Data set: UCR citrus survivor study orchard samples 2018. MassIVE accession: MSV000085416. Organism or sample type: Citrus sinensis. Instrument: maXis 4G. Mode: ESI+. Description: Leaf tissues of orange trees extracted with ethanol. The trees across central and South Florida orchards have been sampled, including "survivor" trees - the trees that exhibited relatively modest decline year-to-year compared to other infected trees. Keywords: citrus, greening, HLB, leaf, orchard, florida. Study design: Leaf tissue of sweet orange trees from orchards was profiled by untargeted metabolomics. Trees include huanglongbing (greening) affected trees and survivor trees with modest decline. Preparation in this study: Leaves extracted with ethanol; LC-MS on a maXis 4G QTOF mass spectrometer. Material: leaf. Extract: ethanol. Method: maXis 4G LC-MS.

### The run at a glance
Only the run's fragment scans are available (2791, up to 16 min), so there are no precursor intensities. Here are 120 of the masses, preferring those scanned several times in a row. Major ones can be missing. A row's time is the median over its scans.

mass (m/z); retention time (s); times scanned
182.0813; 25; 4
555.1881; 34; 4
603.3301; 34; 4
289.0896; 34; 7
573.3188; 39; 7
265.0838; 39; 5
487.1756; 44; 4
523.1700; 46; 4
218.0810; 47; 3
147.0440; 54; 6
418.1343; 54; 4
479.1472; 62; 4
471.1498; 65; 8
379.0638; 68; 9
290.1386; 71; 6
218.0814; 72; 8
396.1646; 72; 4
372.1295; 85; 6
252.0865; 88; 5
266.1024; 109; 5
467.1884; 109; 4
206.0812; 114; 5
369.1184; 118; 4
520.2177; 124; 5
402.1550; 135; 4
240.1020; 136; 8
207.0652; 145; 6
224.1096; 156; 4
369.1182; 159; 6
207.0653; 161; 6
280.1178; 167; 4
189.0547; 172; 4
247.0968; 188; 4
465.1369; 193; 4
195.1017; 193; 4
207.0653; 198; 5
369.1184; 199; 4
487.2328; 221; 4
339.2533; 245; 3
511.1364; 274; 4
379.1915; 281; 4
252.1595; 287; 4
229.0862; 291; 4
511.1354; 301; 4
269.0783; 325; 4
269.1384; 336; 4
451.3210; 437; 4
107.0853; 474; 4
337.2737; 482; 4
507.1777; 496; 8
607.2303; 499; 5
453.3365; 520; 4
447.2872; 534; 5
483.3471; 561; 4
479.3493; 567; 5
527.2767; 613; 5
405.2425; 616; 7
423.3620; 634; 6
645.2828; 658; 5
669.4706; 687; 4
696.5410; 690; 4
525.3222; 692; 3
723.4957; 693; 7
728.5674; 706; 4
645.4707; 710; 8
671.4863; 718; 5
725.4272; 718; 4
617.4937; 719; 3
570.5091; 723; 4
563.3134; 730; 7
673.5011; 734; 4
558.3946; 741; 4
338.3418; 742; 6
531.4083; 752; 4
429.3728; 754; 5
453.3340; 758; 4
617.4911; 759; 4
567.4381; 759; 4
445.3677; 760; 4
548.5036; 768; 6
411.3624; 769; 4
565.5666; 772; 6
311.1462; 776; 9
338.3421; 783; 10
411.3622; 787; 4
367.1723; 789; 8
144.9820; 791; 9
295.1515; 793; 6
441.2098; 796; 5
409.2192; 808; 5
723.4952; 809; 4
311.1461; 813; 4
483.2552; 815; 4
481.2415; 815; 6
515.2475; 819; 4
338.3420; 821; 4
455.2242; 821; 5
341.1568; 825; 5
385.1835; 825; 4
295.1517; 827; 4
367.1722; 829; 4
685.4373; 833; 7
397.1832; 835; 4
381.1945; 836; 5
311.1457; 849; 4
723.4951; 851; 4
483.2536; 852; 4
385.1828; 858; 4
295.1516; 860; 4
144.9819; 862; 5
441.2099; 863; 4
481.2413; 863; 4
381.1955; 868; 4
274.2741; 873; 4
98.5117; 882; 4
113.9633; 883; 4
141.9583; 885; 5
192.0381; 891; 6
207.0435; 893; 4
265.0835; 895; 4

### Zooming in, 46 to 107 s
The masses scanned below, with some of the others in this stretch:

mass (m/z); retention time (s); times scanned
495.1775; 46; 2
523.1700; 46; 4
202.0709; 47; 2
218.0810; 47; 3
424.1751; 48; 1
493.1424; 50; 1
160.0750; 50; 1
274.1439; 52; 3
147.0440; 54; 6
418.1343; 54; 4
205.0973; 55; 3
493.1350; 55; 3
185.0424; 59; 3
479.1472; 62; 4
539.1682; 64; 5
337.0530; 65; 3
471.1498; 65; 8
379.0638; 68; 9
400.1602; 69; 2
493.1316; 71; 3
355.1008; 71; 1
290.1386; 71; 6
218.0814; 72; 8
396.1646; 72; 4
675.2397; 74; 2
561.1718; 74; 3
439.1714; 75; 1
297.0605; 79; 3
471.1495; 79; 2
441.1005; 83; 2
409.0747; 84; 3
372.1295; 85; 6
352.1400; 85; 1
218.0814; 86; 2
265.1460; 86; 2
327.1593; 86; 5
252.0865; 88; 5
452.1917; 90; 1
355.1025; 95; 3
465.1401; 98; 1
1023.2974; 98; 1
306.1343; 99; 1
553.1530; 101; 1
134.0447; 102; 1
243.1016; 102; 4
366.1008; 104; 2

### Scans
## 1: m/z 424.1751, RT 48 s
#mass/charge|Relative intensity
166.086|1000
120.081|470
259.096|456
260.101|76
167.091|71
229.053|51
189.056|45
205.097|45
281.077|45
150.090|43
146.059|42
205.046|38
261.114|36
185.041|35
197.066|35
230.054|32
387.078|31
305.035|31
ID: Likely formula C24H25NO6 ([M+H]+, ion C24H26NO6+).
Fragment ions: m/z 259.096 C15H15O4+ | m/z 166.086 C9H12NO2+ | m/z 146.059 C9H8NO+ | m/z 120.081 C8H10N+

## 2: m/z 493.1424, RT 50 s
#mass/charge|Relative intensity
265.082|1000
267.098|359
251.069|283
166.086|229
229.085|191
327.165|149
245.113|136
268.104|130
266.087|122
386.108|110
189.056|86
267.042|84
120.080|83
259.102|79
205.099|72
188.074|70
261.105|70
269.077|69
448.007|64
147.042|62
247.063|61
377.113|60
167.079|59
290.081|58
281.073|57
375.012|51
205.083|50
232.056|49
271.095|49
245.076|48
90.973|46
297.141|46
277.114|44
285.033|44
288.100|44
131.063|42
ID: Low-mass fragments fit 120.080 C8H10N+. Candidate ion formulas, none certain: C20H26N2NaO11+, score 0.22. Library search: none.

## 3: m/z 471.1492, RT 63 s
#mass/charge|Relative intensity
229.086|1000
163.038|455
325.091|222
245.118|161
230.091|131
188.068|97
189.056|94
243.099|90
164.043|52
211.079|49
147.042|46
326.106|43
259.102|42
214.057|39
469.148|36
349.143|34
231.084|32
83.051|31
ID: Likely formula C21H26O12 ([M+H]+, ion C21H27O12+). A better scan would help confirm this.
Candidates for C21H26O12 [M+H]+, with the chance of each: CC1OC(OCC2OC(Oc3ccc4ccc(=O)oc4c3)C(O)C(O)C2O)C(O)C(O)C1O (42%) | CC1OC(OC2C(Oc3ccc4ccc(=O)oc4c3)OC(CO)C(O)C2O)C(O)C(O)C1O (7%) | none of these (51%)
Fragment ions: m/z 325.091 C15H17O8+ | m/z 259.102 C8H19O9+ | m/z 229.086 C14H13O3+ | m/z 163.038 C9H7O3+

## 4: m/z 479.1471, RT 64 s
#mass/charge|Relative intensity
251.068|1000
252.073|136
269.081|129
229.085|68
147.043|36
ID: The ion is C28H24NaO6+.
Fragment ions: m/z 269.081 C16H13O4+ | m/z 251.068 C14H12NaO3+ | m/z 229.085 C14H13O3+

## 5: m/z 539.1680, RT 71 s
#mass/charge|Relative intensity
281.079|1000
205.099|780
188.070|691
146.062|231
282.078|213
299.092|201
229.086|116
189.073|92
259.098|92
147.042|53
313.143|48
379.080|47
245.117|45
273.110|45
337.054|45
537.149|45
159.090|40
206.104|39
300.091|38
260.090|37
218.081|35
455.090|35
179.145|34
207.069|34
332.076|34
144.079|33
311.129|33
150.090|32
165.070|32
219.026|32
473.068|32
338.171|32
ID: The ion is C30H28NaO8+.
Fragment ions: m/z 313.143 C19H21O4+ | m/z 299.092 C17H15O5+ | m/z 281.079 C15H14NaO4+ | m/z 273.110 C14H18NaO4+ | m/z 245.117 C15H17O3+ | m/z 229.086 C14H13O3+ | m/z 147.042 C7H8NaO2+

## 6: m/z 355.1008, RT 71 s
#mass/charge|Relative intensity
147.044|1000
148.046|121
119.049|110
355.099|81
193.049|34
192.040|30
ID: Likely formula C16H18O9 ([M+H]+, ion C16H19O9+).
Candidates for C16H18O9 [M+H]+, with the chance of each: O=C(C=Cc1ccc(O)cc1)OC1C(O)C(O)CC(O)(C(=O)O)C1O (13%) | none of these (87%)
Fragment ions: m/z 355.099 C16H19O9+ (precursor) | m/z 147.044 C9H7O2+ | m/z 119.049 C8H7O+

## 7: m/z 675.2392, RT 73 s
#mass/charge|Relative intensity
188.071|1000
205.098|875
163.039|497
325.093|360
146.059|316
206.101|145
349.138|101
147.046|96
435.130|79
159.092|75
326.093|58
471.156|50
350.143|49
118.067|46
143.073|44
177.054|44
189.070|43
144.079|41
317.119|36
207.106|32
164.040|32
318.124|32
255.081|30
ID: Ion formula probably C32H39N2O14+.
Fragment ions: m/z 349.138 C17H21N2O6+ | m/z 325.093 C18H15NO5+• | m/z 189.070 C15H9+ | m/z 188.071 C11H10NO2+ | m/z 177.054 C10H9O3+ | m/z 163.039 C9H7O3+ | m/z 159.092 C10H11N2+ | m/z 146.059 C9H8NO+

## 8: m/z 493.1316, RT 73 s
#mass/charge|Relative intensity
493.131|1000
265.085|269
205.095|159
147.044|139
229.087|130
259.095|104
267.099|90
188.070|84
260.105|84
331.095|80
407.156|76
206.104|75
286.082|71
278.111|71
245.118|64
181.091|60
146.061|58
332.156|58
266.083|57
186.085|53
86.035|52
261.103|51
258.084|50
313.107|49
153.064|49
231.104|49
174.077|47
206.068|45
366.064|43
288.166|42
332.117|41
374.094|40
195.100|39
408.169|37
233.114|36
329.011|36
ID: The ion is C21H26NaO12+. Another ion of the same compound would help confirm this.

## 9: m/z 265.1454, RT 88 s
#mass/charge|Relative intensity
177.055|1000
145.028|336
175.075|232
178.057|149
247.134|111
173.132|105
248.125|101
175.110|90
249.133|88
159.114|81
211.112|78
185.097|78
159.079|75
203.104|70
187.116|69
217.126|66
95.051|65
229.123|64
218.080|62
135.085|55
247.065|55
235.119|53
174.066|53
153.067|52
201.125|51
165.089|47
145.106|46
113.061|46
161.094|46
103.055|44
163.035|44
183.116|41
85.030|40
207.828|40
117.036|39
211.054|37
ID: Losses from the precursor: H2O to 247.134. Low-mass fragments fit 173.132 C13H17+. Formula: undetermined. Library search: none.

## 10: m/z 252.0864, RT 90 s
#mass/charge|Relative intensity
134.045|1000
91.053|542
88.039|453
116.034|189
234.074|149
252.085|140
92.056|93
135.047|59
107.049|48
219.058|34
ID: [M+H]+ of C12H13NO5, probably Phenylacetylaspartic acid, O=C(O)CC(NC(=O)Cc1ccccc1)C(=O)O.
Candidates for C12H13NO5 [M+H]+, with the chance of each: Phenylacetylaspartic acid, O=C(O)CC(NC(=O)Cc1ccccc1)C(=O)O (90%) | none of these (10%)
Fragment ions: m/z 252.085 C12H14NO5+ (precursor) | m/z 134.045 C4H8NO4+ from *NC(CC(=O)O)C(=O)O | m/z 116.034 C4H6NO3+ | m/z 107.049 C7H7O+ | m/z 91.053 C7H7+ benzyl/tropylium | m/z 88.039 C3H6NO2+

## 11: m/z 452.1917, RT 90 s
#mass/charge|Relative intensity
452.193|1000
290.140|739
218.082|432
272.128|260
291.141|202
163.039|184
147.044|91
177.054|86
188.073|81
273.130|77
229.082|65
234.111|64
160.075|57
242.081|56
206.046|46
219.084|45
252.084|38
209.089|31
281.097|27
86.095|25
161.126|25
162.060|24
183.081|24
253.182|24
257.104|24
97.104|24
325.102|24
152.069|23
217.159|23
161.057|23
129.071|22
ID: Ion formula probably C22H30NO9+. A better scan would help confirm this.

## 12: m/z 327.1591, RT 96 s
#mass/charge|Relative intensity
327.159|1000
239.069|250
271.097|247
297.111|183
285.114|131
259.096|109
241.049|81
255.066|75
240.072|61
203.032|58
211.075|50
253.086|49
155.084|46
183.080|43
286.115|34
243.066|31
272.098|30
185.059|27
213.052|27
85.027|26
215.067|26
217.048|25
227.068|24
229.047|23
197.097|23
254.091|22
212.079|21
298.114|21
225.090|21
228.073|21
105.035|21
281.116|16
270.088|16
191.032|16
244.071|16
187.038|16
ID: Likely formula C20H22O4 ([M+H]+, ion C20H23O4+). A better scan would help confirm this.
Candidates for C20H22O4 [M+H]+, with the chance of each: Dentatin, C=CC(C)(C)c1c2c(c(OC)c3ccc(=O)oc13)C=CC(C)(C)O2 (30%) | C=CC(C)(C)c1c(OC)c2c(c3ccc(=O)oc13)OC(C)(C)C=C2 (5%) | Dehydrodieugenol, C=CCc1cc(OC)c(O)c(-c2cc(CC=C)cc(OC)c2O)c1 (5%) | none of these (60%)
Fragment ions: m/z 327.159 C20H23O4+ (precursor) | m/z 297.111 C18H17O4+ (C2H6 lost) | m/z 281.116 C18H17O3+ (C2H6O lost) | m/z 271.097 C16H15O4+ (C4H8 lost) | m/z 259.096 C15H15O4+ (C5H8 lost) | m/z 253.086 C16H13O3+ (C4H10O lost) | m/z 241.049 C14H9O4+ (C6H14 lost) | m/z 225.090 C15H13O2+ | m/z 217.048 C12H9O4+ | m/z 211.075 C14H11O2+ | m/z 187.038 C11H7O3+ | m/z 185.059 C12H9O2+ | m/z 183.080 C13H11O+ | m/z 155.084 C12H11+ | m/z 85.027 C4H5O2+

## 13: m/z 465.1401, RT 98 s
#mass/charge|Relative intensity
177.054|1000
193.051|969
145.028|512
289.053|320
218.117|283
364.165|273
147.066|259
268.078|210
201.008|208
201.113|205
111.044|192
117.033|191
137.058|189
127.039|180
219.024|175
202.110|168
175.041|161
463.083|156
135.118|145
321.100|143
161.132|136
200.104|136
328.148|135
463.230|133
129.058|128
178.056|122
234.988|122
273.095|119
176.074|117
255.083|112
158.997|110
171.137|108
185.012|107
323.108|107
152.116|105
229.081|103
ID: The ion is C22H25O11+. A better scan would help confirm this.

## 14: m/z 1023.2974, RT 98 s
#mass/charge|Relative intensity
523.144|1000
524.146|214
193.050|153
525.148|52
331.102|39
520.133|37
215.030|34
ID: The ion is C44H56NaO26+. Much of the strong signal is not assigned to this ion.

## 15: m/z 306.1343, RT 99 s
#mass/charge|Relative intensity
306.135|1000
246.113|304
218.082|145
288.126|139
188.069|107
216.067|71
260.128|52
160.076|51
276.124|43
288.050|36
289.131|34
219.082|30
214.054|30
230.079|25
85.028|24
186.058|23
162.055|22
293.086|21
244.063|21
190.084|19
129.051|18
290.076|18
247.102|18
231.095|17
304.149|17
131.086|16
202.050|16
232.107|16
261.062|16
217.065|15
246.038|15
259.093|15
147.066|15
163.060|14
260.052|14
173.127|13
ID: The ion is C16H20NO5+. A better scan would help confirm this.

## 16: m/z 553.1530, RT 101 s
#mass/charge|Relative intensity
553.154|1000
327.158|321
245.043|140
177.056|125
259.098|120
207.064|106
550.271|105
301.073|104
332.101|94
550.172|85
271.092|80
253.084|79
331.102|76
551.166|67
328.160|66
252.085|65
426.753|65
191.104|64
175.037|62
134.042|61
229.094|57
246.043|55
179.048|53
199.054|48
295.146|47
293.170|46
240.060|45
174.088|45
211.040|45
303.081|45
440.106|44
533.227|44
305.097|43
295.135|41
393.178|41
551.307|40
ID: Ion formula probably C25H29O14+. A better scan would help confirm this.

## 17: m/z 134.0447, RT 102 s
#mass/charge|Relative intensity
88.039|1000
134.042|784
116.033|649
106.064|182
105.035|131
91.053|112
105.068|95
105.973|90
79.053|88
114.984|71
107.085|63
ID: Losses from the precursor: H2O to 116.033, CH2O2 to 88.039. Candidate ion formulas, none certain: C4H8NO4+, score 0.69. If right, neutral C4H7NO4, [M+H]+. Assuming C4H8NO4+: assigned ions: 116.033 C4H6NO3+, 88.039 C3H6NO2+. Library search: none.

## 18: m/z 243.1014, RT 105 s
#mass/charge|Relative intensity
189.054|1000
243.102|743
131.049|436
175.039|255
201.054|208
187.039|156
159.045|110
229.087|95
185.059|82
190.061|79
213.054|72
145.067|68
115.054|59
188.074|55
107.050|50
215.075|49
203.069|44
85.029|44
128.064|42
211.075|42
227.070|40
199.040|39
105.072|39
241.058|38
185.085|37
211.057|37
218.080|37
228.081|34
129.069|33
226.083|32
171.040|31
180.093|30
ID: The ion is C15H15O3+.
Fragment ions: m/z 243.102 C15H15O3+ (precursor) | m/z 227.070 C14H11O3+ (CH4 lost) | m/z 213.054 C13H9O3+ (C2H6 lost) | m/z 211.075 C14H11O2+ (CH4O lost) | m/z 203.069 C12H11O3+ (C3H4 lost) | m/z 201.054 C12H9O3+ (C3H6 lost) | m/z 189.054 C11H9O3+ (C4H6 lost) | m/z 187.039 C11H7O3+ (C4H8 lost) | m/z 185.059 C12H9O2+ (C3H6O lost) | m/z 175.039 C10H7O3+ (C5H8 lost) | m/z 131.049 C9H7O+ | m/z 115.054 C9H7+ | m/z 107.050 C7H7O+ | m/z 85.029 C4H5O2+

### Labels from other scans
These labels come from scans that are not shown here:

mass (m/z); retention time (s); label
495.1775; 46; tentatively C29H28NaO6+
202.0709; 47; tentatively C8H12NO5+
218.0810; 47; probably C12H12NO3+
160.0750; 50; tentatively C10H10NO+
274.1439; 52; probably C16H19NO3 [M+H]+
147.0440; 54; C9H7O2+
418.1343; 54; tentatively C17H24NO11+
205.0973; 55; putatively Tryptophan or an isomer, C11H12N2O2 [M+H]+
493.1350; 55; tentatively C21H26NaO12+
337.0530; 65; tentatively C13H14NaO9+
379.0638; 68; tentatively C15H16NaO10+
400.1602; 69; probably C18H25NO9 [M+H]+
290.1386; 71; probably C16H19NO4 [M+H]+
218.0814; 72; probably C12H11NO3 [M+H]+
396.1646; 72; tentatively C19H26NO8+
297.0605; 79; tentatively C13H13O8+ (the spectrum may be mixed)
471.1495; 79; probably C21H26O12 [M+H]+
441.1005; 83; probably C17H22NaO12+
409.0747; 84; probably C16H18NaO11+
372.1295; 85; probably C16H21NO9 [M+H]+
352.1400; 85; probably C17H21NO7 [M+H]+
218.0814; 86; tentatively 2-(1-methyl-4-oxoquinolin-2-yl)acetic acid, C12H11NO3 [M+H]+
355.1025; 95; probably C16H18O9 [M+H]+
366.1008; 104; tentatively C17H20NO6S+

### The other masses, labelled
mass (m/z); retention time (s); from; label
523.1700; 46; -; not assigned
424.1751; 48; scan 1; probably C24H25NO6 [M+H]+
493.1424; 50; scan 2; not assigned
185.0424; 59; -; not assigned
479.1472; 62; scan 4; C28H24NaO6+
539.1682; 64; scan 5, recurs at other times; C30H28NaO8+ (perhaps background, or a peak's tail)
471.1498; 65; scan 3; probably C21H26O12 [M+H]+
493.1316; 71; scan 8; probably C21H26NaO12+
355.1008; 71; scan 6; probably C16H18O9 [M+H]+
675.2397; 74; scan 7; tentatively C32H39N2O14+
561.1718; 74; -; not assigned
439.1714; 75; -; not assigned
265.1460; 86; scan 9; not assigned
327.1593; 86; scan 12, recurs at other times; probably C20H22O4 [M+H]+ (perhaps background, or a peak's tail)
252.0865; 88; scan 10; likely Phenylacetylaspartic acid, C12H13NO5 [M+H]+
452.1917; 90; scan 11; tentatively C22H30NO9+
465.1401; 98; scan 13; probably C22H25O11+
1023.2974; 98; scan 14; probably C44H56NaO26+ (the spectrum may be mixed)
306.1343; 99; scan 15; probably C16H20NO5+
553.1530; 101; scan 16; tentatively C25H29O14+
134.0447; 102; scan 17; not assigned
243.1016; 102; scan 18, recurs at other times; C15H15O3+ (perhaps background, or a peak's tail)